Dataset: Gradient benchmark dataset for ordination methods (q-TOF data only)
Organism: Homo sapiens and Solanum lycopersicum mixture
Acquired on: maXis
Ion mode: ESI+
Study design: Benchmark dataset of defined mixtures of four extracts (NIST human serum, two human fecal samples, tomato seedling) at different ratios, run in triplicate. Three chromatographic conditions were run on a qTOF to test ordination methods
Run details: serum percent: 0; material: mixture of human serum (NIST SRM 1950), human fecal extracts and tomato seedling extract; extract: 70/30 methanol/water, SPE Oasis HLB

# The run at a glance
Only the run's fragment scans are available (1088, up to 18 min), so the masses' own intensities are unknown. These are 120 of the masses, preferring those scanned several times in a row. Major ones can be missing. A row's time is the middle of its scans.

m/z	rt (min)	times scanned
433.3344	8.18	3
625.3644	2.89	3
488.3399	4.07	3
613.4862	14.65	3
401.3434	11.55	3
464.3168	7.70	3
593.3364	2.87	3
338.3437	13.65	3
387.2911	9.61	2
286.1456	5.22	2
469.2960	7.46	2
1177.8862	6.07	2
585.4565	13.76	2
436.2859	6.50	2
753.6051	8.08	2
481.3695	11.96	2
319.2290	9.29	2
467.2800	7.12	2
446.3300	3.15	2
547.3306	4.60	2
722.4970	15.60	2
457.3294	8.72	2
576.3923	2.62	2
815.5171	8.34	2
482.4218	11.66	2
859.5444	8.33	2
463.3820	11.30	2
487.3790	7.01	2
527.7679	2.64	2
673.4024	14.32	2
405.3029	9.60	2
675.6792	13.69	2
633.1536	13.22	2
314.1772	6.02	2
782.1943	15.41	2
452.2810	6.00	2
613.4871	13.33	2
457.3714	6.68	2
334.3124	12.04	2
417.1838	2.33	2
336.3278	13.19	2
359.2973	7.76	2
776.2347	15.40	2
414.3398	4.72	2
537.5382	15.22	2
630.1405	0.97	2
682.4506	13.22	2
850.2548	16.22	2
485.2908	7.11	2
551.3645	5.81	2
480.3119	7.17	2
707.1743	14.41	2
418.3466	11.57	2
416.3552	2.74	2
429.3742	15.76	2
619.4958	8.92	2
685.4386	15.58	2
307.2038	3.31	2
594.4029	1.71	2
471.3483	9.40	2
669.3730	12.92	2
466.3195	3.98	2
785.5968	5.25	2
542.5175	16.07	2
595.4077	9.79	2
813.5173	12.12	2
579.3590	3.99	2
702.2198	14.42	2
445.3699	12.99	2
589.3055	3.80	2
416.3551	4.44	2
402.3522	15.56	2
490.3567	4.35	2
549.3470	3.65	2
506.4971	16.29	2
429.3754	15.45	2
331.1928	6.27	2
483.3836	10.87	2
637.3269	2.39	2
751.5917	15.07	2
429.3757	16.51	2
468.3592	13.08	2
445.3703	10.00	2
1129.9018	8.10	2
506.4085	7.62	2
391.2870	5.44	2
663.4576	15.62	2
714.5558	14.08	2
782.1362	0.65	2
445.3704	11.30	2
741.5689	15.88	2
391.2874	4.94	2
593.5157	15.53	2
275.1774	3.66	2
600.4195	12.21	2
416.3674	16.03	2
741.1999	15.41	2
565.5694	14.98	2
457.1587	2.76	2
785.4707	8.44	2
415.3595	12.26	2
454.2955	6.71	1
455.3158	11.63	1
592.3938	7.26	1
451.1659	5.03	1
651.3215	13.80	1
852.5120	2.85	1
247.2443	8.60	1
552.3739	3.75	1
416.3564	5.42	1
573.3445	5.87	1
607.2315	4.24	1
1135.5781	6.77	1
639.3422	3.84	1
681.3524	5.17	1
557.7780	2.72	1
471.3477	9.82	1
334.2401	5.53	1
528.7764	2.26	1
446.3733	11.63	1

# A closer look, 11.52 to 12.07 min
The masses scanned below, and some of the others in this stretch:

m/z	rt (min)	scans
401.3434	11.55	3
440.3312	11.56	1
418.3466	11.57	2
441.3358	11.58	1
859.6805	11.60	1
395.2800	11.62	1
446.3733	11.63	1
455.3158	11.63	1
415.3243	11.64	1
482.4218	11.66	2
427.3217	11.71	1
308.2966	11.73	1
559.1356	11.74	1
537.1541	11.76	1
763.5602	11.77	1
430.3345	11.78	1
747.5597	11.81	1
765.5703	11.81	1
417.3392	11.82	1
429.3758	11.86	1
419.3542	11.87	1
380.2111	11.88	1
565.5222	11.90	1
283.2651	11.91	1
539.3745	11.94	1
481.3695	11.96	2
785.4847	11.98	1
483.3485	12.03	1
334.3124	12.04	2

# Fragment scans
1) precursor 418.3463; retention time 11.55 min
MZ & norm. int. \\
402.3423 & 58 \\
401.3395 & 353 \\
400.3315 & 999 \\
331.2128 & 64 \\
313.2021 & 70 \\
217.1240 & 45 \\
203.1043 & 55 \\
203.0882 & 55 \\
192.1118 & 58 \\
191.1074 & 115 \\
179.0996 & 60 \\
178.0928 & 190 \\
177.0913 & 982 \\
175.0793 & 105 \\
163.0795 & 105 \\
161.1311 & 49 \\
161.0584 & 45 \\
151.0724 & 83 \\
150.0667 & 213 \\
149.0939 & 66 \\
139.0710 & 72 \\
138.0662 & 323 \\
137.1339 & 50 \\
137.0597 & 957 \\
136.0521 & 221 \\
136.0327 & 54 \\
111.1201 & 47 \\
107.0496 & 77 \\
Low-mass fragments fit 138.0662 C6H8N3O+, 107.0496 C7H7O+. Ranked ion formulas (unconfirmed): C25H44N3O2+ 0.24.

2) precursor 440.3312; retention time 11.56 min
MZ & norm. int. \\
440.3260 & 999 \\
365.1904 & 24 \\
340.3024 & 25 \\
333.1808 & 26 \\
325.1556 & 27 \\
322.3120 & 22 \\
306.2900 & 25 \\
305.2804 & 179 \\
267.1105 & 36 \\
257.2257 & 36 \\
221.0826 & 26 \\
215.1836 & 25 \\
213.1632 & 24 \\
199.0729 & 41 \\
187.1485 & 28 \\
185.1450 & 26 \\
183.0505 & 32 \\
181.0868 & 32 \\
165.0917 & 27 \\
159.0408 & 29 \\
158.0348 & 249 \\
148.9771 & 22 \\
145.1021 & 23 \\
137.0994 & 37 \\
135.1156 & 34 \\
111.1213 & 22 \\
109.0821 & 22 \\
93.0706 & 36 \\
Low-mass fragments fit 165.0917 C10H13O2+, 93.0706 C7H9+.

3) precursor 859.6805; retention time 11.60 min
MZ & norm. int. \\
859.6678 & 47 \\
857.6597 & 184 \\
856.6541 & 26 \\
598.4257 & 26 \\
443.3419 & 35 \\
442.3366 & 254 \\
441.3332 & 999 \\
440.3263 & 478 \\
Best ion formula, uncertain: C54H92NaO6+. (p = 0.88). Likely class: Steroids and steroid derivatives.
Peaks: 441.3332 = C27H46NaO3+; 440.3263 = C27H45NaO3+•

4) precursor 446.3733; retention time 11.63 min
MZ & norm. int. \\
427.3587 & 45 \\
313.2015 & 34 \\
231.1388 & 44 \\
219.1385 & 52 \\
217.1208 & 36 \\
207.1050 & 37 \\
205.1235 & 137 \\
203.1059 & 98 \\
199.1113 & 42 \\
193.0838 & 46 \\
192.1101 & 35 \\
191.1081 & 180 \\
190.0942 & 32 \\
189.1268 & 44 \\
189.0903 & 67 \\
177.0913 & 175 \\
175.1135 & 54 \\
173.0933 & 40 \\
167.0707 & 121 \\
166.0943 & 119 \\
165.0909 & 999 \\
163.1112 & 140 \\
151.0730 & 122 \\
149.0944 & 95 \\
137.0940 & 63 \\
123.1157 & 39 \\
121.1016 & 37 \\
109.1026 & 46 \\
Best ion formula, uncertain: C29H49O3+. The selected precursor is its M+1 isotope peak. (p = 0.70)

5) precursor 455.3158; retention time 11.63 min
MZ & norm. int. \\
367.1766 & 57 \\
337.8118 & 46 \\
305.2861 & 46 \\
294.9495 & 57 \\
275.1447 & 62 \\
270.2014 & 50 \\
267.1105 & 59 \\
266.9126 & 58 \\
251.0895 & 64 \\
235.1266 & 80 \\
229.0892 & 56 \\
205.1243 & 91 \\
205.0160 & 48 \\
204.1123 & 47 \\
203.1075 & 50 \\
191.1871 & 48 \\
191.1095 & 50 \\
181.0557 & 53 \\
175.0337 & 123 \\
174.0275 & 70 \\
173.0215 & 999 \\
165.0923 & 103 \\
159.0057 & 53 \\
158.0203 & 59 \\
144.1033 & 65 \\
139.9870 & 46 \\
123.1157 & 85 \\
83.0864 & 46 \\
Best ion formula, uncertain: C27H44NaO4+. (p = 0.72).
Peaks: 203.1075 = C13H15O2+; 173.0215 = C8H6NaO3+; 159.0057 = C7H4NaO3+; 83.0864 = C6H11+

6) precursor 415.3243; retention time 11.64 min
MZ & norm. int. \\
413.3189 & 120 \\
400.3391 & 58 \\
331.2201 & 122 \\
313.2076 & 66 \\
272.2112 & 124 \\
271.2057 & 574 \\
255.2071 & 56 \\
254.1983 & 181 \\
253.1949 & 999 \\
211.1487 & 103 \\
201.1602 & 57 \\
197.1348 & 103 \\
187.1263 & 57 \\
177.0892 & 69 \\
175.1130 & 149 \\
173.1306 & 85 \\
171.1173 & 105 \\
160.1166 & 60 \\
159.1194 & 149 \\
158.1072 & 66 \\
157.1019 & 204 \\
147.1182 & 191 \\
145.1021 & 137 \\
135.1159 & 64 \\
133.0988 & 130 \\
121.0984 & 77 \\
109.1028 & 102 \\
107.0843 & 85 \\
Tentatively diosgenin, CC1CCC2(OC1)OC1CC3C4CC=C5CC(O)CCC5(C)C4CCC3(C)C1C2C or a related isomer (C27H42O3, [M+H]+). A better scan would help confirm this. (p = 0.62).
Peaks: 271.2057 = C19H27O+; 253.1949 = C19H25+; 211.1487 = C16H19+; 171.1173 = C13H15+; 157.1019 = C12H13+; 145.1021 = C11H13+
Possible structures for C27H42O3 [M+H]+ (probability): diosgenin, CC1CCC2(OC1)OC1CC3C4CC=C5CC(O)CCC5(C)C4CCC3(C)C1C2C: 0.16; Pseudodiosgenin, CC1=C(CCC(C)CO)OC2CC3C4CC=C5CC(O)CCC5(C)C4CCC3(C)C12: 0.10; none of these: 0.74

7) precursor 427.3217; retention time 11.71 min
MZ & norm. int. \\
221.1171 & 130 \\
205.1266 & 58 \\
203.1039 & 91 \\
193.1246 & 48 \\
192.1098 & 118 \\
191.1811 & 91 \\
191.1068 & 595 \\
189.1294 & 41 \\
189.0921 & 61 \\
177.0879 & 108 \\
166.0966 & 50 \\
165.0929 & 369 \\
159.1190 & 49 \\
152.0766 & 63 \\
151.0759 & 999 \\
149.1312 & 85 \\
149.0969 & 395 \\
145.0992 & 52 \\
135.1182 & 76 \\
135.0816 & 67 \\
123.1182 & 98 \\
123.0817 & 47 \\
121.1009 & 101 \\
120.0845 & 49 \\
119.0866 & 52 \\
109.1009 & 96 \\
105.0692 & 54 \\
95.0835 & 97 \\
Best ion formula, uncertain: C28H43O3+. A better scan would help confirm this. (p = 0.81).
Peaks: 221.1171 = C13H17O3+; 191.1068 = C12H15O2+; 189.0921 = C12H13O2+; 151.0759 = C9H11O2+; 149.0969 = C10H13O+; 121.1009 = C9H13+; 119.0866 = C9H11+; 109.1009 = C8H13+; 105.0692 = C8H9+
Possible structures for C28H42O3 [M+H]+ (probability): 13'-Hydroxy-gamma-tocotrienol, CC(=CCCC(C)=CCCC(C)=CCCC1(C)CCc2cc(O)c(C)c(C)c2O1)CO: 0.12; none of these: 0.88

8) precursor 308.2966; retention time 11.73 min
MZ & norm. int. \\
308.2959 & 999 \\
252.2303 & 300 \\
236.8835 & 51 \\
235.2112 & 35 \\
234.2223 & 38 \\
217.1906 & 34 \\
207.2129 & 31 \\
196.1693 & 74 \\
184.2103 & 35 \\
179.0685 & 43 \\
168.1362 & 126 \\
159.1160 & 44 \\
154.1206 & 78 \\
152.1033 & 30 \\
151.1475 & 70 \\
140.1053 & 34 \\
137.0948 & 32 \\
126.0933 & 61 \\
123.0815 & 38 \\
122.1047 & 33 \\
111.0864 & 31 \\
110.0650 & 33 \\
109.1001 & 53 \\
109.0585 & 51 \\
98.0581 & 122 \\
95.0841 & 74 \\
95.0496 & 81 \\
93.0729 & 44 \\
The ion is C20H38NO+.

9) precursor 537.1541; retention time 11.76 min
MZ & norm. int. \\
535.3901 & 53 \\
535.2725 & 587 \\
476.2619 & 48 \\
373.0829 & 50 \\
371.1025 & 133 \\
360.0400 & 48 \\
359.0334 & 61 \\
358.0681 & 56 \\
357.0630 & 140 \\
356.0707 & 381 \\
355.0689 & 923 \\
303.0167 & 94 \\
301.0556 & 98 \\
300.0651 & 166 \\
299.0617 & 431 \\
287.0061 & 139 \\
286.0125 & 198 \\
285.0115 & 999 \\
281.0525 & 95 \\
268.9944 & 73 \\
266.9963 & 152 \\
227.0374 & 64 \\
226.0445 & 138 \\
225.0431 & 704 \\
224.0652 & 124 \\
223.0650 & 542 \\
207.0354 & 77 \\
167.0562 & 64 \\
Reads as siloxane background ion. (p = 0.95)

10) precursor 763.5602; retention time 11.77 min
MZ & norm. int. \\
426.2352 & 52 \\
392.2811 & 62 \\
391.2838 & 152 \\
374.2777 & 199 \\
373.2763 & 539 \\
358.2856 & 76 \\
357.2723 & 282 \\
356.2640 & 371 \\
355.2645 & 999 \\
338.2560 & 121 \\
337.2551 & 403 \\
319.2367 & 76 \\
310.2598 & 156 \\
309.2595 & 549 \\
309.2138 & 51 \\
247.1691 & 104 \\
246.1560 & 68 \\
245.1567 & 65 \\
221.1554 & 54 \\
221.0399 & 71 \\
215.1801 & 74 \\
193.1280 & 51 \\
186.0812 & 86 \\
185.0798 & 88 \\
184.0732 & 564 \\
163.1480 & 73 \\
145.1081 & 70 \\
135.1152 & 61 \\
Low-mass fragments fit 163.1480 C12H19+, 145.1081 C5H13N4O+.

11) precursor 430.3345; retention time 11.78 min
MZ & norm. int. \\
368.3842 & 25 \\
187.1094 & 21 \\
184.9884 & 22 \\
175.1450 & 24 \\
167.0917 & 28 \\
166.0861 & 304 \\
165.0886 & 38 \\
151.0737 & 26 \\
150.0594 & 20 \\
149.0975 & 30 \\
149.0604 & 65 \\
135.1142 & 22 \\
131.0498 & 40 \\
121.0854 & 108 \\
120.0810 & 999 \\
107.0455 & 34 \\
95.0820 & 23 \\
The ion is C27H44NO3+. A better scan would help confirm this. (p = 0.97).
Peaks: 166.0861 = C9H12NO2+; 149.0604 = C9H9O2+; 120.0810 = C8H10N+

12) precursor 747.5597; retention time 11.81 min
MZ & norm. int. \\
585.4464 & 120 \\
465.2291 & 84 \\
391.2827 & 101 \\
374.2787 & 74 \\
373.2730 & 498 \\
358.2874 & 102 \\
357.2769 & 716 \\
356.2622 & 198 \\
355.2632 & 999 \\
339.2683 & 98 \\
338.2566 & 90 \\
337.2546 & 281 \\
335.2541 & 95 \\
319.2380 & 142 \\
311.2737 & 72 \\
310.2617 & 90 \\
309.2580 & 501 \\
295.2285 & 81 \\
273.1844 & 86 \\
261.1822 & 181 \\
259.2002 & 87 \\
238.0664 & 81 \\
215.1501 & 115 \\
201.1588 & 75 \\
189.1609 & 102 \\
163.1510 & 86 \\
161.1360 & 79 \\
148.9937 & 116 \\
Best ion formula, uncertain: C48H75O6+. Another ion of the same compound would help confirm this. (p = 0.69).
Peaks: 465.2291 = C28H33O6+; 391.2827 = C24H39O4+; 373.2730 = C24H37O3+; 358.2874 = C24H38O2+•; 355.2632 = C24H35O2+; 339.2683 = C24H35O+; 311.2737 = C23H35+; 309.2580 = C23H33+; 273.1844 = C18H25O2+

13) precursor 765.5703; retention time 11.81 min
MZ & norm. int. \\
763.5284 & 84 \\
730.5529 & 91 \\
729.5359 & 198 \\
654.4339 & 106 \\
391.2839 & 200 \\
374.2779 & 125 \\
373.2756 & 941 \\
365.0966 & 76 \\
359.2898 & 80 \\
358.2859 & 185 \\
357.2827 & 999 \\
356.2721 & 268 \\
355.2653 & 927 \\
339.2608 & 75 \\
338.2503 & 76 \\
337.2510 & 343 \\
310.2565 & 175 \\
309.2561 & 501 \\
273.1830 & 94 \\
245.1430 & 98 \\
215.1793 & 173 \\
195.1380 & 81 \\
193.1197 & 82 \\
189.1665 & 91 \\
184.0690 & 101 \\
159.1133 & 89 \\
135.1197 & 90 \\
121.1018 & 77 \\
Best ion formula, uncertain: C48H77O7+. A better scan would help confirm this.

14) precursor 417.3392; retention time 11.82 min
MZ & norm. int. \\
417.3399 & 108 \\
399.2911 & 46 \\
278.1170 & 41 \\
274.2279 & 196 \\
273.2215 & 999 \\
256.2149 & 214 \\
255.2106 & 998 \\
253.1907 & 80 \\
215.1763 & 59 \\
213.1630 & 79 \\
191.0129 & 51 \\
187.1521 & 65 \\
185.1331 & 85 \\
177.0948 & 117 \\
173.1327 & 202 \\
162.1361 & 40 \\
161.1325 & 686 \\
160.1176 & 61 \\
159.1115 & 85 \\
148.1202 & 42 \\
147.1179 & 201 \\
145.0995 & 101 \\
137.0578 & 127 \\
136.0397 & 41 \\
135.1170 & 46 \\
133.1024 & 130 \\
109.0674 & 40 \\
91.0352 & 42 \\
Likely Tigogenin, CC1CCC2(OC1)OC1CC3C4CCC5CC(O)CCC5(C)C4CCC3(C)C1C2C or a close isomer (C27H44O3, [M+H]+). (p = 0.89). Likely class: Prenol lipids.
Peaks: 417.3399 = C27H45O3+ (precursor); 274.2279 = C19H30O+•; 273.2215 = C19H29O+; 255.2106 = C19H27+; 213.1630 = C16H21+; 185.1331 = C14H17+; 173.1327 = C13H17+; 161.1325 = C12H17+; 147.1179 = C11H15+; 135.1170 = C10H15+
Possible structures for C27H44O3 [M+H]+ (probability): Tigogenin, CC1CCC2(OC1)OC1CC3C4CCC5CC(O)CCC5(C)C4CCC3(C)C1C2C: 0.36; CC1CCC2(OC1)OC1CC3C4CCC5CCC(O)CC5(C)C4CCC3(C)C1C2C: 0.09; CC1=C(CCC(C)CO)OC2CC3C4CCC5CC(O)CCC5(C)C4CCC3(C)C12: 0.03; none of these: 0.52

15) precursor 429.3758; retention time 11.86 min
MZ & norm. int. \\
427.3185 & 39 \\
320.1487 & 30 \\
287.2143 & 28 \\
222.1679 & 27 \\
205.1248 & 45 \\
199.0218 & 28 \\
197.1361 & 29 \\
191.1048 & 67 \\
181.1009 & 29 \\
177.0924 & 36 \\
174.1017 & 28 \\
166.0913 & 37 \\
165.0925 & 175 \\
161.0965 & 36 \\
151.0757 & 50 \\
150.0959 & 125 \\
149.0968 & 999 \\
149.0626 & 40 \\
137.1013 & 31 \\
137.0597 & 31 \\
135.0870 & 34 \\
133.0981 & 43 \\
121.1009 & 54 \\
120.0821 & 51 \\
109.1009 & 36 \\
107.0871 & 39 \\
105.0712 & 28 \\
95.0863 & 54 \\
Best ion formula, uncertain: C29H49O2+. (p = 0.90).
Peaks: 151.0757 = C9H11O2+; 149.0968 = C10H13O+; 121.1009 = C9H13+; 95.0863 = C7H11+

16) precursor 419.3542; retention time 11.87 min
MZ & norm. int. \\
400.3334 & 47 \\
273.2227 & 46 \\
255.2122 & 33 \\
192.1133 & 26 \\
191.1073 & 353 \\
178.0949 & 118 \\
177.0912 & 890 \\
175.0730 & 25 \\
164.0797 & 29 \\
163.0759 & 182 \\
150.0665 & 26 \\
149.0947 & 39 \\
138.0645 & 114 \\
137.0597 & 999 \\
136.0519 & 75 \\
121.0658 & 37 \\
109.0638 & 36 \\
Tentatively Cc1cc(O)cc2c1OC(C)(CCCC(C)CCCC(C)CCCC(C)CO)CC2 or a related isomer (C27H46O3, [M+H]+). (p = 0.52).
Peaks: 273.2227 = C19H29O+; 191.1073 = C12H15O2+; 177.0912 = C11H13O2+; 163.0759 = C10H11O2+; 137.0597 = C8H9O2+
Possible structures for C27H46O3 [M+H]+ (probability): Cc1cc(O)cc2c1OC(C)(CCCC(C)CCCC(C)CCCC(C)CO)CC2: 0.49; none of these: 0.51

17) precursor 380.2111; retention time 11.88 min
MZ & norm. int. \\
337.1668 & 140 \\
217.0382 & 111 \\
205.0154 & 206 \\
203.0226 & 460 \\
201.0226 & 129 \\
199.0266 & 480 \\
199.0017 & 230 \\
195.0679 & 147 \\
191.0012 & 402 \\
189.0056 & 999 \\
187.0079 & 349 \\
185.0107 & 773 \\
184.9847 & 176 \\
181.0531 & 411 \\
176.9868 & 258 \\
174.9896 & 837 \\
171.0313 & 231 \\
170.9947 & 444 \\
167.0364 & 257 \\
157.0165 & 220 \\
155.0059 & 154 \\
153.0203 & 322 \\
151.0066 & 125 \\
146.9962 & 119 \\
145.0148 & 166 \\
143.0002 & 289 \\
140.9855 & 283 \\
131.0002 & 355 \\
Reads as metal adduct ion. (p = 0.60)

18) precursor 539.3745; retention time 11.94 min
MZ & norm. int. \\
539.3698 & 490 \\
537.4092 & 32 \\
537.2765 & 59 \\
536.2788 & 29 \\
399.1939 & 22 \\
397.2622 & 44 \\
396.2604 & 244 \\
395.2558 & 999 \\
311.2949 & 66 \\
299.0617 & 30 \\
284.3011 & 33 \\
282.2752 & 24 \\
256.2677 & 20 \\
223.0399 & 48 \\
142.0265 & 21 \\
Likely formula C32H52O5 ([M+Na]+, ion C32H52NaO5+). (p = 0.75).
Peaks: 539.3698 = C32H52NaO5+ (precursor); 395.2558 = C24H36NaO3+; 311.2949 = C20H39O2+
Possible structures for C32H52O5 [M+Na]+ (probability): CCCCCCCC(=O)OC1CCC2(C)C(CCC3C2CC(=O)C2(C)C(C(C)CCC(=O)O)CCC32)C1 (in silico): 0.15; none of these: 0.85

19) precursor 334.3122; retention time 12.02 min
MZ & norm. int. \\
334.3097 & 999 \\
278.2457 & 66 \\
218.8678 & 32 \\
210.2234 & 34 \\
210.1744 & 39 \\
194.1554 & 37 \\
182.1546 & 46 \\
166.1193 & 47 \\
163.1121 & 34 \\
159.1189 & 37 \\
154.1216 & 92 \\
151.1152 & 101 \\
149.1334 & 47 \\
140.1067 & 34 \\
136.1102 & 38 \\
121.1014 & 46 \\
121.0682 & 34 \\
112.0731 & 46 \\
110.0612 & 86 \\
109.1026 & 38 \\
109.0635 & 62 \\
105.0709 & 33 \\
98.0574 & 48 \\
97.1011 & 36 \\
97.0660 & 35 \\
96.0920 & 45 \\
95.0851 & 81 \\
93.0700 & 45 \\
Best ion formula, uncertain: C22H40NO+.

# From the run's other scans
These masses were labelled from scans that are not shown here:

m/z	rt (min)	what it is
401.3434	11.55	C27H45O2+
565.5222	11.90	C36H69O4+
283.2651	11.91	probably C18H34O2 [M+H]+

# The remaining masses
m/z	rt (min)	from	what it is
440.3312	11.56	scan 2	unknown
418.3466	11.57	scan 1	unknown
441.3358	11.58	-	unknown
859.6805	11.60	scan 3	tentatively C54H92NaO6+
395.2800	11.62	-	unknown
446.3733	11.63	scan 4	perhaps an isotope peak of C29H49O3+
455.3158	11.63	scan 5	tentatively C27H44NaO4+
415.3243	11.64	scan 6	tentatively diosgenin or an isomer, C27H42O3 [M+H]+
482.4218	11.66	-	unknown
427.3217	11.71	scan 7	tentatively C28H43O3+
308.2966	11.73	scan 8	probably C20H38NO+
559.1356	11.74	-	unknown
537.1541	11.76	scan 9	probably a siloxane background ion
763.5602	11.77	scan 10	unknown
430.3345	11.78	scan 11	probably C27H44NO3+
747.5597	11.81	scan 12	tentatively C48H75O6+
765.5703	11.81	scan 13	tentatively C48H77O7+
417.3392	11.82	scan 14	likely Tigogenin or an isomer, C27H44O3 [M+H]+
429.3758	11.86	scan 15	tentatively C29H49O2+
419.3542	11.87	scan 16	tentatively Cc1cc(O)cc2c1OC(C)(CCCC(C)CCCC(C)CCCC(C)CO)CC2 or an isomer, C27H46O3 [M+H]+
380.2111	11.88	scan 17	probably a metal adduct ion
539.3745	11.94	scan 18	probably C32H52O5 [M+Na]+
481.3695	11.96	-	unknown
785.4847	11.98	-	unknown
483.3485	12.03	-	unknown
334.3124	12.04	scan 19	tentatively C22H40NO+